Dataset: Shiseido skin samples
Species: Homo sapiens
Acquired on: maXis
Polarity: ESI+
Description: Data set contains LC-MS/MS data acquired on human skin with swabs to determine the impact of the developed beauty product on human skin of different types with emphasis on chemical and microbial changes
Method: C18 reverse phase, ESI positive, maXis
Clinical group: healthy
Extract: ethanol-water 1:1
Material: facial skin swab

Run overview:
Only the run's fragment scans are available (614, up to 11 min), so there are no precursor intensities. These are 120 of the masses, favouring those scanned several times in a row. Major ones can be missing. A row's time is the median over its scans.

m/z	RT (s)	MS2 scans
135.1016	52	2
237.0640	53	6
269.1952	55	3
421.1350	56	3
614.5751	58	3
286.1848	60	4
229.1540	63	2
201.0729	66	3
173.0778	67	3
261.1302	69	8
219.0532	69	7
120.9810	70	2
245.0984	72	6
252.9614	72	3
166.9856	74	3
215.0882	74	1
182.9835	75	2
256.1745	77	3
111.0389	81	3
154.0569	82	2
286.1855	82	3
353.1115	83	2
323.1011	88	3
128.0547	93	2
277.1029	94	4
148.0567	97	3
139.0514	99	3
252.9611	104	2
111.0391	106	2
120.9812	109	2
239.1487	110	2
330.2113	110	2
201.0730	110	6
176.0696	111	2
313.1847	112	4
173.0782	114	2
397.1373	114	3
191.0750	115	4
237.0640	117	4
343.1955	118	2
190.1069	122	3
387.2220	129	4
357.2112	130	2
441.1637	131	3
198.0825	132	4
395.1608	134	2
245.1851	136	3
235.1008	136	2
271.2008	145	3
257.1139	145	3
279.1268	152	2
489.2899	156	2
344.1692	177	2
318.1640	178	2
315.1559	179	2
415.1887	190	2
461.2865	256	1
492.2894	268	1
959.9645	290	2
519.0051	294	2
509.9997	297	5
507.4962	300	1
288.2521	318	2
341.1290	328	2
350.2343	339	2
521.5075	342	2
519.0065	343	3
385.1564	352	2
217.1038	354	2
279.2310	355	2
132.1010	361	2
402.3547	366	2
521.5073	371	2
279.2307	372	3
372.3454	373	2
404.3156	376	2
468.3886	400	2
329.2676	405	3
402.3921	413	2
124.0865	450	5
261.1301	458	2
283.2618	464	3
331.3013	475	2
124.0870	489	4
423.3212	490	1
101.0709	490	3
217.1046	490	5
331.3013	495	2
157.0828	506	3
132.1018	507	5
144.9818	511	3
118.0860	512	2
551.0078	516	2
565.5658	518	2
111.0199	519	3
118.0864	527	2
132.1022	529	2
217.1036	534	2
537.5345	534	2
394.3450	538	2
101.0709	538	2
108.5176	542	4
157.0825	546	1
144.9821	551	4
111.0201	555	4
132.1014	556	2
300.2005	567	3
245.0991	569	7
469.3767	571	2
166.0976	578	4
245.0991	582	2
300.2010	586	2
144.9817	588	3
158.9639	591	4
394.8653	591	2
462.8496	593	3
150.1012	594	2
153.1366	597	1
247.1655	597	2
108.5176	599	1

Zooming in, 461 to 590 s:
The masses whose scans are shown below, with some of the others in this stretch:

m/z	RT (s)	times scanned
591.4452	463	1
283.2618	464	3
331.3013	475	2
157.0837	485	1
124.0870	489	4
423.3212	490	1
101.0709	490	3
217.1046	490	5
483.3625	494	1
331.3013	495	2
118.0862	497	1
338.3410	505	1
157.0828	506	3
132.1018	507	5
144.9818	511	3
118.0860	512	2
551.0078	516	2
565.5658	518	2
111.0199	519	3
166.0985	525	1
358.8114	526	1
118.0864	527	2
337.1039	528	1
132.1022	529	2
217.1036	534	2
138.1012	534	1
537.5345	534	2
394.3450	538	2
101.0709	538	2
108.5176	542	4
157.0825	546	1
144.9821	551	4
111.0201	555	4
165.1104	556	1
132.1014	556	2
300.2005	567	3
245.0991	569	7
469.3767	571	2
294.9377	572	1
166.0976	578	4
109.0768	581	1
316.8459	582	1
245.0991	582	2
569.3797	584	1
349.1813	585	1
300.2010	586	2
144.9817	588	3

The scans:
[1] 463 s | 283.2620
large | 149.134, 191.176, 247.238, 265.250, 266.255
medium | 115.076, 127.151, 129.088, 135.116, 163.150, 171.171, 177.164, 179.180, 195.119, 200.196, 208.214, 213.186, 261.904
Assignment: Losses from the precursor: H2O to 265.250.

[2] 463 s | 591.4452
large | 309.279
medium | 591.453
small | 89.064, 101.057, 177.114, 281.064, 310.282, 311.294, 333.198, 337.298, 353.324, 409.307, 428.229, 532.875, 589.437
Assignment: C32H63O9+; most likely C32H62O9 as [M+H]+. No structure assigned. Estimated probability 0.78. Likely class: Fatty Acyls. This scan alone may not settle the call.
Peak assignments:
309.279 C20H37O2+
311.294 C20H39O2+
591.453 precursor
Chance of each structure for C32H62O9 [M+H]+:
0.13 CCCCCCCCC=CCCCCCCCC(=O)OCCOCCOCCOCCOCCOCCOCCO (in silico)
0.87 none of these

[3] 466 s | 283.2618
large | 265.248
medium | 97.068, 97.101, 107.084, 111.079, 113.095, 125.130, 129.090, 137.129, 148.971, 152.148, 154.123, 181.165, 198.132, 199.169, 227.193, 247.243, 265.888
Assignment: C18H35O2+; most likely C18H34O2 as [M+H]+. No structure assigned. Some main peaks are unassigned, so the spectrum may be mixed.

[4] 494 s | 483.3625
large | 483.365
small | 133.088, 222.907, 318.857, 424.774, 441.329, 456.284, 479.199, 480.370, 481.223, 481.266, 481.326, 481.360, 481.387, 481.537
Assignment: Ion formula C26H52NaO6+; adduct and structure open. Another ion of the same compound would help confirm this.

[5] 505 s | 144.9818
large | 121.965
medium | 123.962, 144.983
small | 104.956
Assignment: Tentative composition C2H7ClO3P+. Some main peaks are unassigned, so the spectrum may be mixed.

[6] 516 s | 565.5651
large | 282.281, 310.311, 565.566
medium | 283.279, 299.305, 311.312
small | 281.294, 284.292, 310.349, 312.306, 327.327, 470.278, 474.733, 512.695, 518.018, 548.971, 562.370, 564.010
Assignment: [M+H]+ of C36H72N2O2; probably N-[2-(hexadecanoylamino)ethyl]octadecanamide, CCCCCCCCCCCCCCCCCC(=O)NCCNC(=O)CCCCCCCCCCCCCCC or a near isomer. Estimated probability 0.74. Likely class: Fatty Acyls. This scan alone may not settle the call.
Peak assignments:
281.294 C18H37N2+
282.281 C18H36NO+
284.292 C18H38NO+
299.305 C18H39N2O+
310.311 C20H40NO+
310.349 C21H44N+
327.327 C21H43O2+
565.566 precursor

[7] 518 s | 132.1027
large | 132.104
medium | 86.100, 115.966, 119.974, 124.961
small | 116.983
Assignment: Tentative composition C6H14NO2+.

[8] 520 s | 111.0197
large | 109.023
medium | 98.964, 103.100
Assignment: Tentative composition C2H8O3P+. This scan alone may not settle the call.

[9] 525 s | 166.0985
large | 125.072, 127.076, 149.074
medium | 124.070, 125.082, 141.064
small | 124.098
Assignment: Tentative composition C8H12N3O+. This scan alone may not settle the call.

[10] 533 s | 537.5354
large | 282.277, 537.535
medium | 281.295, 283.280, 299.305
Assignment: Tentatively N-[2-(hexadecanoylamino)ethyl]hexadecanamide, CCCCCCCCCCCCCCCC(=O)NCCNC(=O)CCCCCCCCCCCCCCC or a related isomer (C34H68N2O2, [M+H]+). Estimated probability 0.67. Likely class: Fatty Acyls.
Peak assignments:
281.295 C18H37N2+
282.277 C18H36NO+
299.305 C18H39N2O+
537.535 precursor

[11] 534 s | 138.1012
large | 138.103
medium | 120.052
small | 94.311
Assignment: Tentative composition C7H12N3+. This scan alone may not settle the call.

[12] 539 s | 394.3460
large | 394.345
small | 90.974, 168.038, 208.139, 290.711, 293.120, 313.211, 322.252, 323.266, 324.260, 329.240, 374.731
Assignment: Tentative composition C28H44N+. This scan alone may not settle the call.

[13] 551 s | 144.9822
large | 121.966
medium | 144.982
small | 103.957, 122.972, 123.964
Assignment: Tentative composition C5H2N2NaS+. This scan alone may not settle the call. Some main peaks are unassigned, so the spectrum may be mixed.

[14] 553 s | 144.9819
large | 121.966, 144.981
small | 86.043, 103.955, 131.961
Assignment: Reads as inorganic or metal-containing ion. Estimated probability 0.80.

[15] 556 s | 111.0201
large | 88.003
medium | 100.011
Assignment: Tentative composition C2H8O3P+. This scan alone may not settle the call.

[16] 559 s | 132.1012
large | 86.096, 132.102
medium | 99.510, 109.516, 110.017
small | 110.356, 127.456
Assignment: Ion formula C6H14NO2+; adduct and structure open. This scan alone may not settle the call.

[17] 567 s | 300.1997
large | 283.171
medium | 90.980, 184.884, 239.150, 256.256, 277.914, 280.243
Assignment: Tentative composition C19H26NO2+. This scan alone may not settle the call.

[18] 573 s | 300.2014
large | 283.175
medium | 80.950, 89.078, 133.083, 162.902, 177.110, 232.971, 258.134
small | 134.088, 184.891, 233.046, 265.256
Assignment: Ion formula C12H30NO7+; adduct and structure open. This scan alone may not settle the call. Some main peaks are unassigned, so the spectrum may be mixed.

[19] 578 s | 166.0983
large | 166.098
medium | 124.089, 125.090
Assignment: Ion formula C8H12N3O+; adduct and structure open. This scan alone may not settle the call.

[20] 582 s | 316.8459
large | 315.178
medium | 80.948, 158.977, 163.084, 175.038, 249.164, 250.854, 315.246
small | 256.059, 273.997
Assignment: Reads as inorganic or metal-containing ion. This scan alone may not settle the call. Estimated probability 0.67.

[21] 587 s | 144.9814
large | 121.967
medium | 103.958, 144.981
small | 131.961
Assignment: Reads as inorganic or metal-containing ion. Estimated probability 0.80.

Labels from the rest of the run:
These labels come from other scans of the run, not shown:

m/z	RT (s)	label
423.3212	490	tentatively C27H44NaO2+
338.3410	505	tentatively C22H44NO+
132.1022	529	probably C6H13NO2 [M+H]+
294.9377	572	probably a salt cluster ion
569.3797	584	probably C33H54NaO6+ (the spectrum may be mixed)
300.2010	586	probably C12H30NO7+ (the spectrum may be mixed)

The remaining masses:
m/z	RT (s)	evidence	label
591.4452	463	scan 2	probably C32H62O9 [M+H]+
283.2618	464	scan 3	probably C18H34O2 [M+H]+ (the spectrum may be mixed)
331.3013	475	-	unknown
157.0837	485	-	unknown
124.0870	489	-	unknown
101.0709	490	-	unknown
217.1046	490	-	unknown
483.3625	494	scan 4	probably C26H52NaO6+
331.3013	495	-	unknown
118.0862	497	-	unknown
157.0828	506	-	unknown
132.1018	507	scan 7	tentatively C6H14NO2+
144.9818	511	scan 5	tentatively C2H7ClO3P+ (the spectrum may be mixed)
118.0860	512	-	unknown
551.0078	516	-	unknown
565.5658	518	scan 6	likely N-[2-(hexadecanoylamino)ethyl]octadecanamide or an isomer, C36H72N2O2 [M+H]+, usually a lab contaminant
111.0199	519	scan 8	tentatively C2H8O3P+
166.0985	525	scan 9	tentatively C8H12N3O+
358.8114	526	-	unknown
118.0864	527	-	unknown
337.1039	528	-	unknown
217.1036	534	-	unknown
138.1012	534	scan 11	tentatively C7H12N3+
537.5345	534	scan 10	tentatively N-[2-(hexadecanoylamino)ethyl]hexadecanamide or an isomer, C34H68N2O2 [M+H]+, usually a lab contaminant
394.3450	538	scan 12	tentatively C28H44N+
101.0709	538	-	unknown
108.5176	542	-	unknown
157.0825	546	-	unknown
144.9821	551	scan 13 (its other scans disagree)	tentatively C5H2N2NaS+ (the spectrum may be mixed)
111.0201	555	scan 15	tentatively C2H8O3P+
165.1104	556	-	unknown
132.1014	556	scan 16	probably C6H14NO2+
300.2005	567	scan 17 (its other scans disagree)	tentatively C19H26NO2+
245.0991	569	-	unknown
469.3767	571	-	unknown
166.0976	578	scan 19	probably C8H12N3O+
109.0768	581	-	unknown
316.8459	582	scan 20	probably an inorganic or metal-containing ion
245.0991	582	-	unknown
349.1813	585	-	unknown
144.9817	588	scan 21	probably an inorganic or metal-containing ion